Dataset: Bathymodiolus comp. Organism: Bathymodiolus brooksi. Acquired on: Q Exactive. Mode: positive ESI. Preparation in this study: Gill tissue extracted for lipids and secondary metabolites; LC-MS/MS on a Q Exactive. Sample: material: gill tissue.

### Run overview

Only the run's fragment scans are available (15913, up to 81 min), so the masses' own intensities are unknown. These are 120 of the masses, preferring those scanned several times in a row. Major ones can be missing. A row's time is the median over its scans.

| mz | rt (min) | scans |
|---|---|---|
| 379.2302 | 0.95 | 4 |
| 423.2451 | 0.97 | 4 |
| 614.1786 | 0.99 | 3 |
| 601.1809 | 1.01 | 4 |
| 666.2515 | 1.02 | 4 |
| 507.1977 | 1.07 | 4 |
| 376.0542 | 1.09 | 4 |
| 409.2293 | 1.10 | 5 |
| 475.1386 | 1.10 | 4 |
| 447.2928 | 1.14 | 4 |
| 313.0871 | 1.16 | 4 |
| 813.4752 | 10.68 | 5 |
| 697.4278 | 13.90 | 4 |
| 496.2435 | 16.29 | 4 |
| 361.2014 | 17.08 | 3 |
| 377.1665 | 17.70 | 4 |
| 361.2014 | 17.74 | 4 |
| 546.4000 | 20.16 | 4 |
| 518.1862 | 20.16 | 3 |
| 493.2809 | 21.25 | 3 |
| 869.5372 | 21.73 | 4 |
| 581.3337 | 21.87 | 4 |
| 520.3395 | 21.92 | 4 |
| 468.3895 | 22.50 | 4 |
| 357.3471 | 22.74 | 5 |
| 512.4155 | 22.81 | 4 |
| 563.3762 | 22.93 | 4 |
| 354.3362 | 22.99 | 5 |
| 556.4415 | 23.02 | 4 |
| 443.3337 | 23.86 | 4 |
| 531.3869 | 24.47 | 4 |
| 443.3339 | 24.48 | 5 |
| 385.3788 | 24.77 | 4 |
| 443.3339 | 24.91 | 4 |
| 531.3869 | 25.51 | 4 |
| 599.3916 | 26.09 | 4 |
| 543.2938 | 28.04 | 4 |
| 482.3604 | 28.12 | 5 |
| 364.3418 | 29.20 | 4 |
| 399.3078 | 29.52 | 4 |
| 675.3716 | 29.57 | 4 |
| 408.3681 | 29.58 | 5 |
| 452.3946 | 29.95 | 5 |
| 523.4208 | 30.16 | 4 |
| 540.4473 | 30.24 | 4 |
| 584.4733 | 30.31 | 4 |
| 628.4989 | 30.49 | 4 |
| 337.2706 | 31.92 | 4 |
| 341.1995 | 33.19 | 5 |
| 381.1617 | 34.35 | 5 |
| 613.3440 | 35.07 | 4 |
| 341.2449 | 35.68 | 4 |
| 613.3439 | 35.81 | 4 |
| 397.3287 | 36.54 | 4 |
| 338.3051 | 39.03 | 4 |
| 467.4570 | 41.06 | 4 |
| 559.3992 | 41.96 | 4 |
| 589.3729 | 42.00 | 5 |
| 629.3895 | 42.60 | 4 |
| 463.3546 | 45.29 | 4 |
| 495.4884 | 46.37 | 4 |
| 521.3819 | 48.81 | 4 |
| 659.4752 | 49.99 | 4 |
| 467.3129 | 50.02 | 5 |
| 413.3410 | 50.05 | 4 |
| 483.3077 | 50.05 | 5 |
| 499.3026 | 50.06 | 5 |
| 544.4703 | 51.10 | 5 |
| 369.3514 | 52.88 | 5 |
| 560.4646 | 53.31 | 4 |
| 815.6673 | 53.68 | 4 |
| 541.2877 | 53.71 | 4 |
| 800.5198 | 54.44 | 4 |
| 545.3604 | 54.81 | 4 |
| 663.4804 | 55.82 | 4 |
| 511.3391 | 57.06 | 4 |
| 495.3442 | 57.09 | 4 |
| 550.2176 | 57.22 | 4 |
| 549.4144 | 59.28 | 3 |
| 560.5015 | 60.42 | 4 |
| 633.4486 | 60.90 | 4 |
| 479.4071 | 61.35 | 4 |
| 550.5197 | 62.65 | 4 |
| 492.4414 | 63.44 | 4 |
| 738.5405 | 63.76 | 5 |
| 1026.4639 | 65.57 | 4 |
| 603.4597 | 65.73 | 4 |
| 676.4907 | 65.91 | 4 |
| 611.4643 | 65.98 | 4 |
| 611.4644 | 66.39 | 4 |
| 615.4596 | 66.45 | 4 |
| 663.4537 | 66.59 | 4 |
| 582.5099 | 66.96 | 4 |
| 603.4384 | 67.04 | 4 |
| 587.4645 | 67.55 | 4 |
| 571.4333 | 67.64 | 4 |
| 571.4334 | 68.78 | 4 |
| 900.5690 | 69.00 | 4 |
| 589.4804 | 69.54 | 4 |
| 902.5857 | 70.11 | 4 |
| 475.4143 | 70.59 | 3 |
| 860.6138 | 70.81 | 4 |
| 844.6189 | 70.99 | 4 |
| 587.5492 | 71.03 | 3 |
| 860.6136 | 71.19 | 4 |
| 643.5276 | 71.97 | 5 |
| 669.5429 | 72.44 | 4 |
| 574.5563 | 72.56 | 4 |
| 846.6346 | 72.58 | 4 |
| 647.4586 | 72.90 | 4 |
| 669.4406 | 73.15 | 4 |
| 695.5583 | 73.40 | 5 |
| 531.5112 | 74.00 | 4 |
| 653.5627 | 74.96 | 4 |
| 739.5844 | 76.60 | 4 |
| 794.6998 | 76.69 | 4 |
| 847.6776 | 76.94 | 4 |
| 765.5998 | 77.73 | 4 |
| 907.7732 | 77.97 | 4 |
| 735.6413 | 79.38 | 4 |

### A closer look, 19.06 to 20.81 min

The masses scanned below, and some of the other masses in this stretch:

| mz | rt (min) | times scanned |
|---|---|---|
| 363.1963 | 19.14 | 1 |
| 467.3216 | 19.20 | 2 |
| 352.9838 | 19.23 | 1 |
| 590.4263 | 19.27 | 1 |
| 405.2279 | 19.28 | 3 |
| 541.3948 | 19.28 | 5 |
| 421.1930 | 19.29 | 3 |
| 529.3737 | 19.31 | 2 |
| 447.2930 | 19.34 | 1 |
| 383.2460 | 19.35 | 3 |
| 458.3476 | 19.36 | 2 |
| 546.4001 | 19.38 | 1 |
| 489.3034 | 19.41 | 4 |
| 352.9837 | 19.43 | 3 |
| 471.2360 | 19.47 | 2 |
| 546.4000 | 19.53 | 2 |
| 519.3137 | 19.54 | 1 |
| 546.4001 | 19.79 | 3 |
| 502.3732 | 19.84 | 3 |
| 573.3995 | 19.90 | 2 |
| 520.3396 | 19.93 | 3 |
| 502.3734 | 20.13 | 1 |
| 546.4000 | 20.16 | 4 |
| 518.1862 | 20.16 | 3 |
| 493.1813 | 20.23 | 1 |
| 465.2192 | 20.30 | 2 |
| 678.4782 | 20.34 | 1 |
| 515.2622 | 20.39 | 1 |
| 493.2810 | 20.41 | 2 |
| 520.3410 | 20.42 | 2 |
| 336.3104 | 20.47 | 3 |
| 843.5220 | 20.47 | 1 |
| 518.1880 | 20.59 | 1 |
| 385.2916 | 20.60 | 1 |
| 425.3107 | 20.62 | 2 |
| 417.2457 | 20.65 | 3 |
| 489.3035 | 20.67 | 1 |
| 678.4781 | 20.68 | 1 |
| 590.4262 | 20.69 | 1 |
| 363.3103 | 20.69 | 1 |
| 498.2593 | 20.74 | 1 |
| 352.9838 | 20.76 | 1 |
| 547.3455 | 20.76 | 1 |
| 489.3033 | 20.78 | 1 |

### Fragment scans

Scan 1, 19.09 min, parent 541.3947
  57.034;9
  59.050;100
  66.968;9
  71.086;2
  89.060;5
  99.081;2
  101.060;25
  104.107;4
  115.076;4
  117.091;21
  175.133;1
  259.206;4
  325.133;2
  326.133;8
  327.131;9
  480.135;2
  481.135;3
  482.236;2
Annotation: [M+H]+ of C27H56O10; best candidate, uncertain: PPG (9), CC(O)COC(C)COC(C)COC(C)COC(C)COC(C)COC(C)COC(C)COC(C)CO.
Peak assignments: 57.034 C3H5O+; 59.050 C3H7O+; 89.060 C4H9O2+; 101.060 C5H9O2+; 117.091 C6H13O2+; 259.206 C18H27O+
Possible structures for C27H56O10 [M+H]+ (probability): 0.70 PPG (9), CC(O)COC(C)COC(C)COC(C)COC(C)COC(C)COC(C)COC(C)COC(C)CO; 0.30 not listed

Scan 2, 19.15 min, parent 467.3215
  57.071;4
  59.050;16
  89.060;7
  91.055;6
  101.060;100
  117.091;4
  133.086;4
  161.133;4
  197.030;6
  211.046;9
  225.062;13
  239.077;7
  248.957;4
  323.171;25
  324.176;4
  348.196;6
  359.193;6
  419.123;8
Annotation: Likely formula C23H46O9 ([M+H]+, ion C23H47O9+).
Peak assignments: 59.050 C3H7O+; 89.060 C4H9O2+; 91.055 C7H7+; 101.060 C5H9O2+; 197.030 C5H9O8+; 211.046 C6H11O8+; 225.062 C7H13O8+; 239.077 C8H15O8+; 323.171 C14H27O8+
Possible structures for C23H46O9 [M+H]+ (probability): 0.10 CC(=O)OC(C)COC(C)COC(C)COC(C)COC(C)COC(C)COC(C)CO (in silico); 0.04 CC(=O)OCC(C)OCC(C)OCC(C)OCC(C)OCC(C)OCC(C)OCC(C)O (in silico); 0.86 not listed

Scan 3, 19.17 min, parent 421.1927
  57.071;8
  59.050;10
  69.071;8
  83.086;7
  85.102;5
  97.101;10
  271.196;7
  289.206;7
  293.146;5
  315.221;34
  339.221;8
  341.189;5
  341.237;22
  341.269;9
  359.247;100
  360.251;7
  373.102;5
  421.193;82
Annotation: Precursor loses SO3 to 341.237. By mass alone: 97.101 C7H13+, 85.102 C6H13+, 83.086 C6H11+, 69.071 C5H9+.

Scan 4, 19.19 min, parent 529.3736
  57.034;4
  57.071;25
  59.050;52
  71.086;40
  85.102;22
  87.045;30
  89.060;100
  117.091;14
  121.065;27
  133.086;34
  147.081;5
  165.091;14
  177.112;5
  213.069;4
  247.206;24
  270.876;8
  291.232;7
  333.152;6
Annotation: Tentatively CCCCCCCCCc1ccc(OCCOCCOCCOCCOCCOCCOCCO)cc1 or a related isomer (C29H52O8, [M+H]+).
Peak assignments: 57.034 C3H5O+; 57.071 C4H9+; 59.050 C3H7O+; 71.086 C5H11+; 85.102 C6H13+; 87.045 C4H7O2+; 117.091 C6H13O2+; 121.065 C8H9O+; 147.081 C10H11O+; 165.091 C10H13O2+; 247.206 C17H27O+
Possible structures for C29H52O8 [M+H]+ (probability): 0.43 CCCCCCCCCc1ccc(OCCOCCOCCOCCOCCOCCOCCO)cc1; 0.05 CCCCCCC(C)(C)c1ccc(OCCOCCOCCOCCOCCOCCOCCO)cc1; 0.03 CCCCCCCCCc1ccccc1OCCOCCOCCOCCOCCOCCOCCO; 0.49 not listed

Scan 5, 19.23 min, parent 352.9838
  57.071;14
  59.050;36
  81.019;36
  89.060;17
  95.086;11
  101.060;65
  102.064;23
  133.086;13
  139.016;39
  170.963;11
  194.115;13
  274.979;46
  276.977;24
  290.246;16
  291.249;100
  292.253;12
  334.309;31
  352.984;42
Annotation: By mass alone: 133.086 C6H13O3+, 101.060 C5H9O2+, 95.086 C7H11+, 89.060 C4H9O2+. Commonly read as 89.060 (polyethylene glycol unit), though other structures fit.

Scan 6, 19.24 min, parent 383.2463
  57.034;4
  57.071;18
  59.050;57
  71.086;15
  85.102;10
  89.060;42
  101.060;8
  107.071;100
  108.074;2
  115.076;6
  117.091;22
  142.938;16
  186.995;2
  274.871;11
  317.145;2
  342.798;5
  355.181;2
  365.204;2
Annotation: Likely formula C18H38O6S ([M+H]+, ion C18H39O6S+). This ion alone may not settle the call.
Peak assignments: 57.034 C3H5O+; 57.071 C4H9+; 59.050 C3H7O+; 71.086 C5H11+; 85.102 C6H13+; 89.060 C4H9O2+; 101.060 C5H9O2+; 107.071 C4H11O3+; 115.076 C6H11O2+; 117.091 C6H13O2+

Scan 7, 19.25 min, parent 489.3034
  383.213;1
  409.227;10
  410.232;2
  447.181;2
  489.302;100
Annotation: Composition C23H46NaO9+; not identified further. This ion alone may not settle the call.

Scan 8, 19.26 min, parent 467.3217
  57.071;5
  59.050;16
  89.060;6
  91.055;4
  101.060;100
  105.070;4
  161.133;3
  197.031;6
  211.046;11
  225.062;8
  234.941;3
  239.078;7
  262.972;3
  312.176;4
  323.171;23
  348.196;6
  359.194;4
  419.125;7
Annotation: Likely formula C23H46O9 ([M+H]+, ion C23H47O9+).
Peak assignments: 57.071 C4H9+; 59.050 C3H7O+; 89.060 C4H9O2+; 101.060 C5H9O2+; 105.070 C8H9+; 211.046 C6H11O8+; 225.062 C7H13O8+; 239.078 C8H15O8+; 323.171 C14H27O8+
Possible structures for C23H46O9 [M+H]+ (probability): 0.10 CC(=O)OC(C)COC(C)COC(C)COC(C)COC(C)COC(C)COC(C)CO (in silico); 0.04 CC(=O)OCC(C)OCC(C)OCC(C)OCC(C)OCC(C)OCC(C)OCC(C)O (in silico); 0.86 not listed

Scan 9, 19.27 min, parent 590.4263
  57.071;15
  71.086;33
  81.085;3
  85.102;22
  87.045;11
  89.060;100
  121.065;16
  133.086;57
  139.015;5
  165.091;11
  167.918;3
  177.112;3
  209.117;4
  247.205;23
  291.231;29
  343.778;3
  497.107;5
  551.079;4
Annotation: Tentatively CCCCCCCCCc1ccc(OCCOCCOCCOCCOCCOCCOCCOCCO)cc1 or a related isomer (C31H56O9, [M+NH4]+). Likely class: Phenol ethers.
Peak assignments: 57.071 C4H9+; 71.086 C5H11+; 85.102 C6H13+; 87.045 C4H7O2+; 121.065 C8H9O+; 165.091 C10H13O2+
Possible structures for C31H56O9 [M+NH4]+ (probability): 0.42 CCCCCCCCCc1ccc(OCCOCCOCCOCCOCCOCCOCCOCCO)cc1; 0.07 CCCCCCC(C)(C)c1ccc(OCCOCCOCCOCCOCCOCCOCCOCCO)cc1; 0.03 CCC(C)CCC(CC)c1ccc(OCCOCCOCCOCCOCCOCCOCCOCCO)cc1; 0.48 not listed

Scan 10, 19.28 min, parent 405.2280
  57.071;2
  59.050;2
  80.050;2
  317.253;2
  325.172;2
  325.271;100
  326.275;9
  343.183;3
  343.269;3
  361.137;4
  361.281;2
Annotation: Appears at about the same time as scan 6, and the two masses fit one molecule, C18H38O6S, as [M+H]+ there and [M+Na]+ here. That would make the ion C18H38NaO6S+.

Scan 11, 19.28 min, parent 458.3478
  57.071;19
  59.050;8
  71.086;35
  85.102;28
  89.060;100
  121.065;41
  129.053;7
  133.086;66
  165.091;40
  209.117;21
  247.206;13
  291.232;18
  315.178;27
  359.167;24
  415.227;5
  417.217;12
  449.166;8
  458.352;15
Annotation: Tentatively CCCCCCCCCc1ccc(OCCOCCOCCOCCOCCO)cc1 or a related isomer (C25H44O6, [M+NH4]+).
Peak assignments: 57.071 C4H9+; 59.050 C3H7O+; 71.086 C5H11+; 85.102 C6H13+; 121.065 C8H9O+; 165.091 C10H13O2+; 209.117 C12H17O3+; 247.206 C17H27O+; 458.352 C25H48NO6+ precursor
Possible structures for C25H44O6 [M+NH4]+ (probability): 0.17 CCCCCCCCCc1ccc(OCCOCCOCCOCCOCCO)cc1; 0.13 CCCCCCC(C)(C)c1ccc(OCCOCCOCCOCCOCCO)cc1; 0.70 not listed

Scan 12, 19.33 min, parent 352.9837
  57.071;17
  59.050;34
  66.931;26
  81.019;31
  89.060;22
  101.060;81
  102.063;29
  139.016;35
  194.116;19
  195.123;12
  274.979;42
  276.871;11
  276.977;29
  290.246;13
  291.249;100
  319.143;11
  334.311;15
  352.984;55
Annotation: By mass alone: 101.060 C5H9O2+, 89.060 C4H9O2+. Commonly read as 89.060 (polyethylene glycol unit), though other structures fit.

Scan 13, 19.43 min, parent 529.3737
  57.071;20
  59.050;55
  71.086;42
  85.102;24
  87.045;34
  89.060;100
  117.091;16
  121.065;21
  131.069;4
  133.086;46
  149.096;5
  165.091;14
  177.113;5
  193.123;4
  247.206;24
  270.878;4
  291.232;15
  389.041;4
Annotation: Tentatively CCCCCCCCCc1ccc(OCCOCCOCCOCCOCCOCCOCCO)cc1 or a related isomer (C29H52O8, [M+H]+).
Peak assignments: 57.071 C4H9+; 59.050 C3H7O+; 71.086 C5H11+; 85.102 C6H13+; 87.045 C4H7O2+; 117.091 C6H13O2+; 121.065 C8H9O+; 149.096 C10H13O+; 165.091 C10H13O2+; 193.123 C12H17O2+; 247.206 C17H27O+; 291.232 C19H31O2+
Possible structures for C29H52O8 [M+H]+ (probability): 0.43 CCCCCCCCCc1ccc(OCCOCCOCCOCCOCCOCCOCCO)cc1; 0.05 CCCCCCC(C)(C)c1ccc(OCCOCCOCCOCCOCCOCCOCCO)cc1; 0.03 CCCCCCCCCc1ccccc1OCCOCCOCCOCCOCCOCCOCCO; 0.49 not listed

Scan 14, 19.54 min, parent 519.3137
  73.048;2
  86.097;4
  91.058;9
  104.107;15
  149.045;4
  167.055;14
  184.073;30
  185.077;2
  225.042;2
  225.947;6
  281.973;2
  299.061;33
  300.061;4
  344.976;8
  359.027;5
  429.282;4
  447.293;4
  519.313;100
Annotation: Likely siloxane background ion.

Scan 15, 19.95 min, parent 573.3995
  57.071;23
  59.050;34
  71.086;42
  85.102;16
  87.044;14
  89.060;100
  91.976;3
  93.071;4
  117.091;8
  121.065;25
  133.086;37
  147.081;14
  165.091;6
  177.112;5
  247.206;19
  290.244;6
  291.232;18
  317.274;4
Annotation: Tentatively CCCCCCCCCc1ccc(OCCOCCOCCOCCOCCOCCOCCOCCO)cc1 or a related isomer (C31H56O9, [M+H]+).
Peak assignments: 57.071 C4H9+; 59.050 C3H7O+; 71.086 C5H11+; 85.102 C6H13+; 87.044 C4H7O2+; 117.091 C6H13O2+; 121.065 C8H9O+; 147.081 C10H11O+; 165.091 C10H13O2+; 247.206 C17H27O+; 291.232 C19H31O2+
Possible structures for C31H56O9 [M+H]+ (probability): 0.36 CCCCCCCCCc1ccc(OCCOCCOCCOCCOCCOCCOCCOCCO)cc1; 0.04 CCCCCCC(C)(C)c1ccc(OCCOCCOCCOCCOCCOCCOCCOCCO)cc1; 0.03 CCCCC(CCCC)c1ccc(OCCOCCOCCOCCOCCOCCOCCOCCO)cc1; 0.57 not listed

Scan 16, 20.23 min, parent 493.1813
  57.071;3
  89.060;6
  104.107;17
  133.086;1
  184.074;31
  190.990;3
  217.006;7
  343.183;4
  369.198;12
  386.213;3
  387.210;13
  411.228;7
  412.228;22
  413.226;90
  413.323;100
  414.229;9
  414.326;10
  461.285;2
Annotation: Precursor loses SO3 to 413.226. By mass alone: 104.107 C5H14NO+, 89.060 C4H9O2+. Commonly read as 104.107 (choline), though other structures fit.

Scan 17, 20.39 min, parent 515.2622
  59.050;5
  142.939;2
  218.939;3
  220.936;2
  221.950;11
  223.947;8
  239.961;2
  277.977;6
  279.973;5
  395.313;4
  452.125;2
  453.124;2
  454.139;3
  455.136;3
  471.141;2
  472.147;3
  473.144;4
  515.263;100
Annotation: Not annotated.

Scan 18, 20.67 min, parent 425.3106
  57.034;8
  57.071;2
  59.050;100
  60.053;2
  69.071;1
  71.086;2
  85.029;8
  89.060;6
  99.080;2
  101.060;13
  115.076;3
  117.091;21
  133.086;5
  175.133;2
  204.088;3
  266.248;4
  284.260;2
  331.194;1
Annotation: Likely PPG (7), CC(O)COC(C)COC(C)COC(C)COC(C)COC(C)COC(C)CO (C21H44O8, [M+H]+). Likely class: Organooxygen compounds.
Peak assignments: 57.034 C3H5O+; 59.050 C3H7O+; 85.029 C4H5O2+; 89.060 C4H9O2+ (*COC(C)CO); 101.060 C5H9O2+; 117.091 C6H13O2+; 133.086 C6H13O3+
Possible structures for C21H44O8 [M+H]+ (probability): 0.71 PPG (7), CC(O)COC(C)COC(C)COC(C)COC(C)COC(C)COC(C)CO; 0.29 not listed

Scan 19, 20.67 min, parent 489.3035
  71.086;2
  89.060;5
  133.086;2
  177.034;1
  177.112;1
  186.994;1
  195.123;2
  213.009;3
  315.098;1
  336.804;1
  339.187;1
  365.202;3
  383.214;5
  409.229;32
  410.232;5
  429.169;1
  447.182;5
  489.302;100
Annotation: Tentative composition C23H46NaO9+. This ion alone may not settle the call.

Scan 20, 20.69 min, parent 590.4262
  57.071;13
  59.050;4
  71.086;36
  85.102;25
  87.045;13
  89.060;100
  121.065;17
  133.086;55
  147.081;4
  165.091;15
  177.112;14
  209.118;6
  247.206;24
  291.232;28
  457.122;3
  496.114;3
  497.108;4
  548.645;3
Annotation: Tentatively CCCCCCCCCc1ccc(OCCOCCOCCOCCOCCOCCOCCOCCO)cc1 or a related isomer (C31H56O9, [M+NH4]+).
Peak assignments: 57.071 C4H9+; 59.050 C3H7O+; 71.086 C5H11+; 85.102 C6H13+; 87.045 C4H7O2+; 121.065 C8H9O+; 147.081 C10H11O+; 165.091 C10H13O2+; 209.118 C12H17O3+; 247.206 C17H27O+; 291.232 C19H31O2+
Possible structures for C31H56O9 [M+NH4]+ (probability): 0.42 CCCCCCCCCc1ccc(OCCOCCOCCOCCOCCOCCOCCOCCO)cc1; 0.07 CCCCCCC(C)(C)c1ccc(OCCOCCOCCOCCOCCOCCOCCOCCO)cc1; 0.03 CCC(C)CCC(CC)c1ccc(OCCOCCOCCOCCOCCOCCOCCOCCO)cc1; 0.48 not listed

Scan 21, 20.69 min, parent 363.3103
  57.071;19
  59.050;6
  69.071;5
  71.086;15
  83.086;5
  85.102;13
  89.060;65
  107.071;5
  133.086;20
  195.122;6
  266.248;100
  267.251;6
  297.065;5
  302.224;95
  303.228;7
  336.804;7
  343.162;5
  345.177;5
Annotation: Composition C20H43O5+; not identified further. Some main peaks are unassigned, so the spectrum may be mixed.

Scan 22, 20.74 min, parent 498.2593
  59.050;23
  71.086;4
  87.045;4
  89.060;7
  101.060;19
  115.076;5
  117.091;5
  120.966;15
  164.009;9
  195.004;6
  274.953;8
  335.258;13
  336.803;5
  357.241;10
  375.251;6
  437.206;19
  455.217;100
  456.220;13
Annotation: Composition C23H42NNaO7P+; not identified further.

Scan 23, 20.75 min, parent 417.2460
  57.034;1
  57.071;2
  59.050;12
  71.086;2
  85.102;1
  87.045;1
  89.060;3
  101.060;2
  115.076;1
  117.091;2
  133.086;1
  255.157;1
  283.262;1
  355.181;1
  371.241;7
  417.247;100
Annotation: Precursor loses CH2O2 to 371.241. By mass alone: 133.086 C6H13O3+, 117.091 C6H13O2+, 101.060 C5H9O2+, 89.060 C4H9O2+, 87.045 C4H7O2+, 85.102 C6H13+, 71.086 C5H11+, 57.034 C3H5O+. Commonly read as 89.060 (polyethylene glycol unit), though other structures fit.

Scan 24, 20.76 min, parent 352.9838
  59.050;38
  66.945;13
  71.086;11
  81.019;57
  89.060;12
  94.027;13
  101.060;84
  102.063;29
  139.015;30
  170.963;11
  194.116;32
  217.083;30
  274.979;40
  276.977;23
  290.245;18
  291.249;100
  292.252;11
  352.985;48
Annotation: By mass alone: 101.060 C5H9O2+, 89.060 C4H9O2+, 71.086 C5H11+.

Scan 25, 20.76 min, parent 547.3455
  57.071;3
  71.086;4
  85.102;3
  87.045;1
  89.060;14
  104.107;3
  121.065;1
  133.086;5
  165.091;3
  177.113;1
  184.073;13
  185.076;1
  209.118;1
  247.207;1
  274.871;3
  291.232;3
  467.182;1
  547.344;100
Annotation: By mass alone: 133.086 C6H13O3+, 121.065 C8H9O+, 104.107 C5H14NO+, 89.060 C4H9O2+, 87.045 C4H7O2+, 85.102 C6H13+, 71.086 C5H11+. Commonly read as 133.086 (polyethylene glycol unit), 104.107 (choline), 89.060 (polyethylene glycol unit), though other structures fit.

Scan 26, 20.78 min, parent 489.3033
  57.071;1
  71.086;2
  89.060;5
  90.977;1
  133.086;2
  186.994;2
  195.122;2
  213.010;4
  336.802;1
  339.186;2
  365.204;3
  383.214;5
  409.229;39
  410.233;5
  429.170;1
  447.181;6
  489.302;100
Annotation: Tentative composition C23H46NaO9+. This ion alone may not settle the call.

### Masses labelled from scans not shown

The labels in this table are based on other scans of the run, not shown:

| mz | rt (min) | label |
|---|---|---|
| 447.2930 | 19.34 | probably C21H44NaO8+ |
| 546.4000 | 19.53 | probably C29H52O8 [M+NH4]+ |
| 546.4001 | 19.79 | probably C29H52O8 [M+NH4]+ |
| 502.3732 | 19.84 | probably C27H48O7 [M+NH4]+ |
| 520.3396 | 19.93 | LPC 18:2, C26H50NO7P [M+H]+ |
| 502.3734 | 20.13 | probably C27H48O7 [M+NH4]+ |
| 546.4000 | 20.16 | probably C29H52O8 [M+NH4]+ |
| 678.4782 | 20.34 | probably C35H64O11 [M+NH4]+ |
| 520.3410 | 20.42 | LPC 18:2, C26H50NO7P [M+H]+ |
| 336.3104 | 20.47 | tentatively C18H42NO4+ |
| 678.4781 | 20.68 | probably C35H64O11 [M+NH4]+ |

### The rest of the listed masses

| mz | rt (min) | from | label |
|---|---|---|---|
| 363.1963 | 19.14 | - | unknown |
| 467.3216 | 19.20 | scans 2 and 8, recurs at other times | probably C23H46O9 [M+H]+ (perhaps background, or a peak's tail) |
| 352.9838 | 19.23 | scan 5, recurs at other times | unknown (perhaps background, or a peak's tail) |
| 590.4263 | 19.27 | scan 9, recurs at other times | tentatively CCCCCCCCCc1ccc(OCCOCCOCCOCCOCCOCCOCCOCCO)cc1 or an isomer, C31H56O9 [M+NH4]+, usually a lab contaminant (perhaps background, or a peak's tail) |
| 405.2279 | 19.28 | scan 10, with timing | probably [M+Na]+ of the molecule that gives 383.2460 (C18H38O6S) |
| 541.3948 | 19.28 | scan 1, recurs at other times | tentatively PPG (9), C27H56O10 [M+H]+, usually a lab contaminant (perhaps background, or a peak's tail) |
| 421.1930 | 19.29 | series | probably a PEG-type polymer or detergent, in a series 44.026 Da apart in neutral mass |
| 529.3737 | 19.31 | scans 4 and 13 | tentatively CCCCCCCCCc1ccc(OCCOCCOCCOCCOCCOCCOCCO)cc1 or an isomer, C29H52O8 [M+H]+, usually a lab contaminant |
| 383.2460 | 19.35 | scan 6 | probably C18H38O6S [M+H]+ |
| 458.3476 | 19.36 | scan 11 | tentatively CCCCCCCCCc1ccc(OCCOCCOCCOCCOCCO)cc1 or an isomer, C25H44O6 [M+NH4]+, usually a lab contaminant |
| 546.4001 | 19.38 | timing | probably [M+NH4]+ of the molecule that gives 529.3737 (tentatively CCCCCCCCCc1ccc(OCCOCCOCCOCCOCCOCCOCCO)cc1 or an isomer), usually a lab contaminant |
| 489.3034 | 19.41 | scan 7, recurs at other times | probably C23H46NaO9+ (perhaps background, or a peak's tail) |
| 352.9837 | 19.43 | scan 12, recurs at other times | unknown (perhaps background, or a peak's tail) |
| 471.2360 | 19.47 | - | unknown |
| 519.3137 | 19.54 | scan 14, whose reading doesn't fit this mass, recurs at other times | unknown (perhaps background, or a peak's tail) |
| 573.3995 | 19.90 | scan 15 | tentatively CCCCCCCCCc1ccc(OCCOCCOCCOCCOCCOCCOCCOCCO)cc1 or an isomer, C31H56O9 [M+H]+, usually a lab contaminant |
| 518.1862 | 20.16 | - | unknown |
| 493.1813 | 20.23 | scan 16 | unknown |
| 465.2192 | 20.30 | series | probably a PEG-type polymer or detergent, in a series 44.026 Da apart in neutral mass |
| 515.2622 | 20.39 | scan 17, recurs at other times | unknown (perhaps background, or a peak's tail) |
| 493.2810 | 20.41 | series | probably a PEG-type polymer or detergent, in a series 44.026 Da apart in neutral mass |
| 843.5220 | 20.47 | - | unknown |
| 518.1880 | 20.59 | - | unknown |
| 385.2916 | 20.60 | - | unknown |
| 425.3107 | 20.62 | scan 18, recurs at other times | likely PPG (7), C21H44O8 [M+H]+, usually a lab contaminant (perhaps background, or a peak's tail) |
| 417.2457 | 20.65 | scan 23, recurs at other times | unknown (perhaps background, or a peak's tail) |
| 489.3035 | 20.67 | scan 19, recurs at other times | tentatively C23H46NaO9+ (perhaps background, or a peak's tail) |
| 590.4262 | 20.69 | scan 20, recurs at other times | tentatively CCCCCCCCCc1ccc(OCCOCCOCCOCCOCCOCCOCCOCCO)cc1 or an isomer, C31H56O9 [M+NH4]+, usually a lab contaminant (perhaps background, or a peak's tail) |
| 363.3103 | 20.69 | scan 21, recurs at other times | probably C20H43O5+ (the spectrum may be mixed) (perhaps background, or a peak's tail) |
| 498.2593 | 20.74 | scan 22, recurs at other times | probably C23H42NNaO7P+ (perhaps background, or a peak's tail) |
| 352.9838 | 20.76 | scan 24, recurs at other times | unknown (perhaps background, or a peak's tail) |
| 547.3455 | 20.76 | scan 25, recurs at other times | unknown (perhaps background, or a peak's tail) |
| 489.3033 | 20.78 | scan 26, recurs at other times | tentatively C23H46NaO9+ (perhaps background, or a peak's tail) |

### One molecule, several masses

- At 19.31 min, 2 masses probably come from one molecule, tentatively CCCCCCCCCc1ccc(OCCOCCOCCOCCOCCOCCOCCO)cc1 or an isomer (C29H52O8), usually a lab contaminant: 529.3737 [M+H]+ and 546.4001 [M+NH4]+.
- At 19.35 min, 2 masses probably come from one molecule, C18H38O6S: 383.2460 [M+H]+ and 405.2279 [M+Na]+.